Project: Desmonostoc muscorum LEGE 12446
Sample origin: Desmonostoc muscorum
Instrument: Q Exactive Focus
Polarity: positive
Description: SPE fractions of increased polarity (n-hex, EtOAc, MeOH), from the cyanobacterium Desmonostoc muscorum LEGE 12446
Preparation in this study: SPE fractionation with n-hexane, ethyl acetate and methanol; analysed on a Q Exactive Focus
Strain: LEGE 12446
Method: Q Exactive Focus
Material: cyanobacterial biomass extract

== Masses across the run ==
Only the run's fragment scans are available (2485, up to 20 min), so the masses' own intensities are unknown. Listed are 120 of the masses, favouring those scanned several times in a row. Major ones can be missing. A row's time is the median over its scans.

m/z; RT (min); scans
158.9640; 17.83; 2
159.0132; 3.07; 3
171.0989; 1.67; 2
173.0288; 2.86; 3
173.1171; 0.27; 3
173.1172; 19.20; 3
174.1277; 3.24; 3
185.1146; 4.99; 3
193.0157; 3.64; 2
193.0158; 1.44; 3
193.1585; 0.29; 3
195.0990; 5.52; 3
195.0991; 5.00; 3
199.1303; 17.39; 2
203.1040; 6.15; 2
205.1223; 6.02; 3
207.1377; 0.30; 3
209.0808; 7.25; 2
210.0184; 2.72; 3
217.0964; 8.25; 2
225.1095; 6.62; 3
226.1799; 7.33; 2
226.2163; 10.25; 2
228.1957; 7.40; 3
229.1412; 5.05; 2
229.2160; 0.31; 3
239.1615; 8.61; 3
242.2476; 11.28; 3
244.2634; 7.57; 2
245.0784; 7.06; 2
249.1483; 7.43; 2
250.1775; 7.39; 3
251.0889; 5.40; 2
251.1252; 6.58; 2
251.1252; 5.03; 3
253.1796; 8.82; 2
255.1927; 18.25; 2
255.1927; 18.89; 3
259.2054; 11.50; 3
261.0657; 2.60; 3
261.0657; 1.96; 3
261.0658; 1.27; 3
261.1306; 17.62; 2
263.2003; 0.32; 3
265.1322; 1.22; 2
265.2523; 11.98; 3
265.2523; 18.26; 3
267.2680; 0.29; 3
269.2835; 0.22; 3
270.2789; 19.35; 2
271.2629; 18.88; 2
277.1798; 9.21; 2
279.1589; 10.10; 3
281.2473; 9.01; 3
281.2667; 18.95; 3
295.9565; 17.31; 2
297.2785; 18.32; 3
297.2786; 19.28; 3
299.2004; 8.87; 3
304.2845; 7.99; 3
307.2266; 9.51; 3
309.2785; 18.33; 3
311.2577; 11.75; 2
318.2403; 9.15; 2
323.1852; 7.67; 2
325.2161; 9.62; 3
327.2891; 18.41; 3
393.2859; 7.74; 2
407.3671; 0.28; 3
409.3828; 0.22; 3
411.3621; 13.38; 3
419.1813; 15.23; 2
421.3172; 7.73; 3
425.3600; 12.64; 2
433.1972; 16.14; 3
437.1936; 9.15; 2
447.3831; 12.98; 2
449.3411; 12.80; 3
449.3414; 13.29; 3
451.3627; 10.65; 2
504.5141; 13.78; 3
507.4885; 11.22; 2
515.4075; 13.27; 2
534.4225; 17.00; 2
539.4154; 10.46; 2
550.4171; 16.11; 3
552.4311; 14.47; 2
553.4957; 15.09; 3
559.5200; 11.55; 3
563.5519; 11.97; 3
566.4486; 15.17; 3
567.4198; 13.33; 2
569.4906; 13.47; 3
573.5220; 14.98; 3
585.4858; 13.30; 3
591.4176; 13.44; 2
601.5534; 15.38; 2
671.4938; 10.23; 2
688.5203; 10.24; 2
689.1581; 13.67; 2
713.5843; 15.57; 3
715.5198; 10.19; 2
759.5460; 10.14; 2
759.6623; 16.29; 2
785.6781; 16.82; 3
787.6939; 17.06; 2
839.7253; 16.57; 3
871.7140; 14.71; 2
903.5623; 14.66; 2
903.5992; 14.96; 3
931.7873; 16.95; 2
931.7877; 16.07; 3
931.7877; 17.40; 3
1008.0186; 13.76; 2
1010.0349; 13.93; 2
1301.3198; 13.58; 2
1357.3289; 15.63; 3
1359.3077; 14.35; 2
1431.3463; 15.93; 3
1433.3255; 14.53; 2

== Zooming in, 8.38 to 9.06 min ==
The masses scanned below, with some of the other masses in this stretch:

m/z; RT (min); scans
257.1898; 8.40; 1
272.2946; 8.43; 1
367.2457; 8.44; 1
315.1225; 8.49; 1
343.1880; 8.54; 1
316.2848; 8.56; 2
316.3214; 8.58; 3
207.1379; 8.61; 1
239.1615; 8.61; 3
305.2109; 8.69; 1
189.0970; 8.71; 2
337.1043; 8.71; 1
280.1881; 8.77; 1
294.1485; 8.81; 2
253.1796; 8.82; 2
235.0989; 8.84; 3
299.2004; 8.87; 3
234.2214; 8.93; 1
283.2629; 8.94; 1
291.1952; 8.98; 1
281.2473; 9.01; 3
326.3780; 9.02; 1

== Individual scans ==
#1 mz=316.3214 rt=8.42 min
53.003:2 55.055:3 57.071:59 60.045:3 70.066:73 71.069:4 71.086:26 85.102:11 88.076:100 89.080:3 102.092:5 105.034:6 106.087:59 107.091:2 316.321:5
Composition C19H42NO2+; not identified further.
Peak formulas, by exact mass: 316.321 = C19H42NO2+ precursor | 85.102 = C6H13+ | 71.086 = C5H11+ | 57.071 = C4H9+

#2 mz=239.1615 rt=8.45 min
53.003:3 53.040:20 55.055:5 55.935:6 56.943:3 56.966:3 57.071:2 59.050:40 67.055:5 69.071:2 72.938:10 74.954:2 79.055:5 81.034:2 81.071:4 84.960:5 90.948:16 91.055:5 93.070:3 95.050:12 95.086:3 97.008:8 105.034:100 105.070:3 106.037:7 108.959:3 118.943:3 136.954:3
Not annotated.

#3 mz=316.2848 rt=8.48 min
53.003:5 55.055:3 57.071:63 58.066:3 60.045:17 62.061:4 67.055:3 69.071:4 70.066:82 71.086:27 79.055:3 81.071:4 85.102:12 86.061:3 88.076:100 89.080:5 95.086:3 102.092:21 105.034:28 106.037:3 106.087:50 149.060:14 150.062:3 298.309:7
Composition C18H38NO3+; not identified further.
Peak formulas, by exact mass: 106.087 = C4H12NO2+ | 102.092 = C5H12NO+ | 88.076 = C4H10NO+ | 85.102 = C6H13+ | 71.086 = C5H11+ | 70.066 = C4H8N+ | 60.045 = C2H6NO+ | 57.071 = C4H9+ | 53.003 = C3HO+
Ranked candidates for C18H37NO3 [M+H]+: 0.24 N,N-bis(2-hydroxyethyl)tetradecanamide, CCCCCCCCCCCCCC(=O)N(CCO)CCO | 0.76 not listed

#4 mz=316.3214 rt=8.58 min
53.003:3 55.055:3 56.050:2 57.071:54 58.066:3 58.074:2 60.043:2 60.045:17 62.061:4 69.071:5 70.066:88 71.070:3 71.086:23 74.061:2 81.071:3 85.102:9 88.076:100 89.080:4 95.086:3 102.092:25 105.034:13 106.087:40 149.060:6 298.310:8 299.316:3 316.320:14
Composition C19H42NO2+; not identified further.
Peak formulas, by exact mass: 316.320 = C19H42NO2+ precursor | 85.102 = C6H13+ | 71.086 = C5H11+ | 69.071 = C5H9+ | 57.071 = C4H9+

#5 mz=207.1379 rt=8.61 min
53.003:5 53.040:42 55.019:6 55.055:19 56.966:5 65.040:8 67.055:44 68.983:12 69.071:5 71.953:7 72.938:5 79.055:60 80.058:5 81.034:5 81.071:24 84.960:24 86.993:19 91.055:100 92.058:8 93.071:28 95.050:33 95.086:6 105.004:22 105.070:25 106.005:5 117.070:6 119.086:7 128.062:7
C13H19O2+; most likely C13H18O2 as [M+H]+. No structure assigned.
Peak formulas, by exact mass: 119.086 = C9H11+ (loss of C4H8O2) | 117.070 = C9H9+ (loss of C4H10O2) | 105.070 = C8H9+ | 95.086 = C7H11+ | 95.050 = C6H7O+ | 93.071 = C7H9+ | 91.055 = C7H7+ | 81.071 = C6H9+ | 81.034 = C5H5O+ | 79.055 = C6H7+ | 69.071 = C5H9+ | 67.055 = C5H7+ | 65.040 = C5H5+ | 55.055 = C4H7+ | 55.019 = C3H3O+ | 53.040 = C4H5+ | 53.003 = C3HO+

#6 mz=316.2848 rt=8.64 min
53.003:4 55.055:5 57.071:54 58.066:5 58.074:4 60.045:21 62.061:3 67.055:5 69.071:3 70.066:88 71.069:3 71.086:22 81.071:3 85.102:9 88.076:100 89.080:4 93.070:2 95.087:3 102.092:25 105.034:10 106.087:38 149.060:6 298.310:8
Composition C18H38NO3+; not identified further.
Peak formulas, by exact mass: 106.087 = C4H12NO2+ | 102.092 = C5H12NO+ | 88.076 = C4H10NO+ | 85.102 = C6H13+ | 71.086 = C5H11+ | 70.066 = C4H8N+ | 67.055 = C5H7+ | 60.045 = C2H6NO+ | 58.066 = C3H8N+ | 57.071 = C4H9+ | 55.055 = C4H7+
Ranked candidates for C18H37NO3 [M+H]+: 0.24 N,N-bis(2-hydroxyethyl)tetradecanamide, CCCCCCCCCCCCCC(=O)N(CCO)CCO | 0.76 not listed

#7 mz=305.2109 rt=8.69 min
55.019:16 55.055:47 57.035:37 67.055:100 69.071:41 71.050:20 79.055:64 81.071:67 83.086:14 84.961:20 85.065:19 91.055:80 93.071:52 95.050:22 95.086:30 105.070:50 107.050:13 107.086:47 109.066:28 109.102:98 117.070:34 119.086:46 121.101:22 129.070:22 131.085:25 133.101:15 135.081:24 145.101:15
C19H29O3+; most likely C19H28O3 as [M+H]+. No structure assigned.
Peak formulas, by exact mass: 145.101 = C11H13+ | 135.081 = C9H11O+ | 133.101 = C10H13+ | 131.085 = C10H11+ | 129.070 = C10H9+ | 121.101 = C9H13+ | 119.086 = C9H11+ | 117.070 = C9H9+ | 109.102 = C8H13+ | 109.066 = C7H9O+ | 107.086 = C8H11+ | 107.050 = C7H7O+ | 105.070 = C8H9+ | 95.086 = C7H11+ | 95.050 = C6H7O+ | 93.071 = C7H9+ | 91.055 = C7H7+ | 85.065 = C5H9O+ | 83.086 = C6H11+ | 81.071 = C6H9+ | 79.055 = C6H7+ | 71.050 = C4H7O+ | 69.071 = C5H9+ | 67.055 = C5H7+ | 57.035 = C3H5O+ | 55.055 = C4H7+ | 55.019 = C3H3O+

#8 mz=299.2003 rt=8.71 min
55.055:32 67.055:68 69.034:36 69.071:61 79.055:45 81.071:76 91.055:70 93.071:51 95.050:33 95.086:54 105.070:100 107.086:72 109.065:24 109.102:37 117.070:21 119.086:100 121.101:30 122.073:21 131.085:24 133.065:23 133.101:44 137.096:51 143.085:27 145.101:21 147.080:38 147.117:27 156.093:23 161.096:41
Composition C20H27O2+; not identified further.
Peak formulas, by exact mass: 156.093 = C12H12+• | 147.117 = C11H15+ | 147.080 = C10H11O+ | 145.101 = C11H13+ | 143.085 = C11H11+ | 137.096 = C9H13O+ | 133.101 = C10H13+ | 133.065 = C9H9O+ | 131.085 = C10H11+ | 122.073 = C8H10O+• | 121.101 = C9H13+ | 119.086 = C9H11+ | 117.070 = C9H9+ | 109.102 = C8H13+ | 109.065 = C7H9O+ | 107.086 = C8H11+ | 105.070 = C8H9+ | 95.086 = C7H11+ | 95.050 = C6H7O+ | 93.071 = C7H9+ | 91.055 = C7H7+ | 81.071 = C6H9+ | 79.055 = C6H7+ | 69.071 = C5H9+ | 69.034 = C4H5O+ | 67.055 = C5H7+ | 55.055 = C4H7+

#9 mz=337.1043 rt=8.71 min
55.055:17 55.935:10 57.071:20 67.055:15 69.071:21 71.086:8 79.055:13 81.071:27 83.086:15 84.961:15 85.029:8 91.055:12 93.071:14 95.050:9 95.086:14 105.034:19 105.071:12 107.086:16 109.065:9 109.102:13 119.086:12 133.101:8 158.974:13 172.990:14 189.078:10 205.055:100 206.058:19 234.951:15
Tentative composition C15H22KO6+.
Peak formulas, by exact mass: 133.101 = C10H13+ | 119.086 = C9H11+ | 109.102 = C8H13+ | 109.065 = C7H9O+ | 107.086 = C8H11+ | 105.071 = C8H9+ | 105.034 = C7H5O+ | 95.086 = C7H11+ | 95.050 = C6H7O+ | 93.071 = C7H9+ | 91.055 = C7H7+ | 85.029 = C4H5O2+ | 83.086 = C6H11+ | 81.071 = C6H9+ | 79.055 = C6H7+ | 71.086 = C5H11+ | 69.071 = C5H9+ | 67.055 = C5H7+ | 57.071 = C4H9+ | 55.055 = C4H7+

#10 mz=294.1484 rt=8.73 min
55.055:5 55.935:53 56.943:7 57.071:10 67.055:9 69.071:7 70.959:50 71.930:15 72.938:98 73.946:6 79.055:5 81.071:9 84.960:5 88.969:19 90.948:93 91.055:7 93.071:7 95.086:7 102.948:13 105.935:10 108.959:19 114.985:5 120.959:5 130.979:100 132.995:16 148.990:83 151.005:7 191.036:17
Probably not a sample metabolite as such: iron adduct ion, FeC13H29NONa+.

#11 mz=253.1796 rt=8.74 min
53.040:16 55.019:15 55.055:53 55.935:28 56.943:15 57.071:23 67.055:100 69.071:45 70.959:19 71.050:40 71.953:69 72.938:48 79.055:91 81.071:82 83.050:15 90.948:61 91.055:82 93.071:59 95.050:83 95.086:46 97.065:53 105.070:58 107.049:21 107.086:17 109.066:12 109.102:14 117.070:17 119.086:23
C15H25O3+; most likely C15H24O3 as [M+H]+. No structure assigned.
Peak formulas, by exact mass: 119.086 = C9H11+ | 117.070 = C9H9+ | 109.102 = C8H13+ | 109.066 = C7H9O+ | 107.086 = C8H11+ | 107.049 = C7H7O+ | 105.070 = C8H9+ | 97.065 = C6H9O+ | 95.086 = C7H11+ | 95.050 = C6H7O+ | 93.071 = C7H9+ | 91.055 = C7H7+ | 83.050 = C5H7O+ | 81.071 = C6H9+ | 79.055 = C6H7+ | 71.050 = C4H7O+ | 69.071 = C5H9+ | 67.055 = C5H7+ | 57.071 = C4H9+ | 55.055 = C4H7+ | 55.019 = C3H3O+ | 53.040 = C4H5+

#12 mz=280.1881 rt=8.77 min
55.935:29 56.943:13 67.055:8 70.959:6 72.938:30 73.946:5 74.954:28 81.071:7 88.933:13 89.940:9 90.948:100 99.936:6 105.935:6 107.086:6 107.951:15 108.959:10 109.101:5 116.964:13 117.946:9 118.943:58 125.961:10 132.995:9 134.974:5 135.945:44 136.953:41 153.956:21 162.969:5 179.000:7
Low-mass fragments fit 109.101 C8H13+, 81.071 C6H9+, 67.055 C5H7+.

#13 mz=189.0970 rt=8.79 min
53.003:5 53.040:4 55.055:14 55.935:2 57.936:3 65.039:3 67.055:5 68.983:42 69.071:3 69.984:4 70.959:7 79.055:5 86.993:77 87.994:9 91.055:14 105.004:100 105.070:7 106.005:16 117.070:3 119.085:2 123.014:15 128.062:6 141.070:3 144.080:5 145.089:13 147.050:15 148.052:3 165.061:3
Precursor loses C3H6 to 147.050.

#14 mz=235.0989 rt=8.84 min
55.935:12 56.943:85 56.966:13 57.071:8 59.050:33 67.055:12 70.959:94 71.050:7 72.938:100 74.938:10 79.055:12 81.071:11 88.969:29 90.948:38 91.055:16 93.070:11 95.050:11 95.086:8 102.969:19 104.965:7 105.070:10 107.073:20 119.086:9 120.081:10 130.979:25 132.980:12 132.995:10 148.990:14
Probably not a sample metabolite as such: iron adduct ion, FeC9H23O3+.

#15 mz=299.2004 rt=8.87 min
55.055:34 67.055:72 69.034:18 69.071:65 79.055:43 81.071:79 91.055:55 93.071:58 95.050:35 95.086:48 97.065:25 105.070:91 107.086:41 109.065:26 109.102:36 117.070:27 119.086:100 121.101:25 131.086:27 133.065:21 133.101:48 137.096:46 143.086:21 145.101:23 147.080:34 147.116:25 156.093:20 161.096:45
Composition C20H27O2+; not identified further.
Peak formulas, by exact mass: 161.096 = C11H13O+ | 156.093 = C12H12+• | 147.080 = C10H11O+ | 145.101 = C11H13+ | 143.086 = C11H11+ | 137.096 = C9H13O+ | 133.101 = C10H13+ | 133.065 = C9H9O+ | 131.086 = C10H11+ | 121.101 = C9H13+ | 119.086 = C9H11+ | 117.070 = C9H9+ | 109.102 = C8H13+ | 109.065 = C7H9O+ | 107.086 = C8H11+ | 105.070 = C8H9+ | 97.065 = C6H9O+ | 95.086 = C7H11+ | 95.050 = C6H7O+ | 93.071 = C7H9+ | 91.055 = C7H7+ | 81.071 = C6H9+ | 79.055 = C6H7+ | 69.071 = C5H9+ | 69.034 = C4H5O+ | 67.055 = C5H7+ | 55.055 = C4H7+
Ranked candidates for C20H26O2 [M+H]+: 0.09 4-oxoretinal, CC(C=CC=C(C)C=CC1=C(C)C(=O)CCC1(C)C)=CC=O | 0.06 CC(C=CC=C(C)C=CC1=C(C)C(=O)CC(C)(C)C1)=CC=O | 0.85 not listed

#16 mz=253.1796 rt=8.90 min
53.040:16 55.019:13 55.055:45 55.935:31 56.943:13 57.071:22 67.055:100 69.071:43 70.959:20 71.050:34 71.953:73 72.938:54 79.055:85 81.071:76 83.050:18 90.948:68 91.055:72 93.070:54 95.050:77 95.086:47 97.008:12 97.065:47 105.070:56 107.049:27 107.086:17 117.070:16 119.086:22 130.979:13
C15H25O3+; most likely C15H24O3 as [M+H]+. No structure assigned.
Peak formulas, by exact mass: 119.086 = C9H11+ | 117.070 = C9H9+ | 107.086 = C8H11+ | 107.049 = C7H7O+ | 105.070 = C8H9+ | 97.065 = C6H9O+ | 95.086 = C7H11+ | 95.050 = C6H7O+ | 93.070 = C7H9+ | 91.055 = C7H7+ | 83.050 = C5H7O+ | 81.071 = C6H9+ | 79.055 = C6H7+ | 71.050 = C4H7O+ | 69.071 = C5H9+ | 67.055 = C5H7+ | 57.071 = C4H9+ | 55.055 = C4H7+ | 55.019 = C3H3O+ | 53.040 = C4H5+

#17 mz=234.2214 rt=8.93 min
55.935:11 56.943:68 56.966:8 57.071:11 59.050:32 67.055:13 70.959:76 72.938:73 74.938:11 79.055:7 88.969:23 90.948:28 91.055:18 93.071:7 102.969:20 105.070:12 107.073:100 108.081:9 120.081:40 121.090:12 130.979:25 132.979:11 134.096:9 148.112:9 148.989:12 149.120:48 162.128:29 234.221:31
C16H28N+; most likely C16H27N as [M+H]+. No structure assigned. Some main peaks are unassigned, so the spectrum may be mixed.

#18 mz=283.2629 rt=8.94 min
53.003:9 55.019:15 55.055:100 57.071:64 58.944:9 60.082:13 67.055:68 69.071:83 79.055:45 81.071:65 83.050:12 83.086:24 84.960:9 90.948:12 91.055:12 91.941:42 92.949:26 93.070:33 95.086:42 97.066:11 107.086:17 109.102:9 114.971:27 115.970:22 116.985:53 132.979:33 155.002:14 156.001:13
C18H35O2+; most likely C18H34O2 as [M+H]+. No structure assigned.
Peak formulas, by exact mass: 109.102 = C8H13+ | 107.086 = C8H11+ | 97.066 = C6H9O+ | 95.086 = C7H11+ | 93.070 = C7H9+ | 91.055 = C7H7+ | 83.086 = C6H11+ | 83.050 = C5H7O+ | 81.071 = C6H9+ | 79.055 = C6H7+ | 69.071 = C5H9+ | 67.055 = C5H7+ | 57.071 = C4H9+ | 55.055 = C4H7+ | 55.019 = C3H3O+ | 53.003 = C3HO+

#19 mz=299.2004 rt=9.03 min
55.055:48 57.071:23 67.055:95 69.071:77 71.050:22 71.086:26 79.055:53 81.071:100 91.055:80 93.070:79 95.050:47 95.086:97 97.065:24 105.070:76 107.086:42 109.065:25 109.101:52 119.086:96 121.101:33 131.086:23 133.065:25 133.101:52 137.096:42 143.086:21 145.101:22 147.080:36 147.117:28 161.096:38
Composition C20H27O2+; not identified further.
Peak formulas, by exact mass: 147.080 = C10H11O+ | 145.101 = C11H13+ | 143.086 = C11H11+ | 137.096 = C9H13O+ | 133.101 = C10H13+ | 133.065 = C9H9O+ | 131.086 = C10H11+ | 121.101 = C9H13+ | 119.086 = C9H11+ | 109.101 = C8H13+ | 109.065 = C7H9O+ | 107.086 = C8H11+ | 105.070 = C8H9+ | 97.065 = C6H9O+ | 95.086 = C7H11+ | 95.050 = C6H7O+ | 93.070 = C7H9+ | 91.055 = C7H7+ | 81.071 = C6H9+ | 79.055 = C6H7+ | 71.086 = C5H11+ | 71.050 = C4H7O+ | 69.071 = C5H9+ | 67.055 = C5H7+ | 57.071 = C4H9+ | 55.055 = C4H7+
Ranked candidates for C20H28O3 [M+H-H2O]+: 0.15 Cafestol, CC12CCc3occc3C1CCC13CC(CCC12)C(O)(CO)C3 | 0.85 not listed

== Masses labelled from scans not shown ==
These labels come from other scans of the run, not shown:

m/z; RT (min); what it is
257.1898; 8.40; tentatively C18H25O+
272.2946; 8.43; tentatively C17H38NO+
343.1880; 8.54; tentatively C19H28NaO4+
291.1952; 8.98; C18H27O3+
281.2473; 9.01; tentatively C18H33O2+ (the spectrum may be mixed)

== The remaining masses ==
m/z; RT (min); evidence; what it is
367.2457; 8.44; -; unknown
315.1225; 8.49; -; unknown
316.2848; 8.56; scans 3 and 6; C18H38NO3+
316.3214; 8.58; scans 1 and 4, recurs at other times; C19H42NO2+ (perhaps background, or a peak's tail)
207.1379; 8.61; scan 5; probably C13H18O2 [M+H]+
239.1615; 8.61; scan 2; unknown
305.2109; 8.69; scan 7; probably C19H28O3 [M+H]+
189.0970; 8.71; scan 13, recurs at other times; unknown (perhaps background, or a peak's tail)
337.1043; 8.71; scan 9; tentatively C15H22KO6+
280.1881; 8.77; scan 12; unknown
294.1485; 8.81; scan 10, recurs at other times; probably an iron adduct ion (perhaps background, or a peak's tail)
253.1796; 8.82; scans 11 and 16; probably C15H24O3 [M+H]+
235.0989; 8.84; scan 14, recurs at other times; probably an iron adduct ion (perhaps background, or a peak's tail)
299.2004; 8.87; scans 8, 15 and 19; C20H27O2+
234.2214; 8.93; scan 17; probably C16H27N [M+H]+ (the spectrum may be mixed)
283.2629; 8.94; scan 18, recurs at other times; probably C18H34O2 [M+H]+ (perhaps background, or a peak's tail)
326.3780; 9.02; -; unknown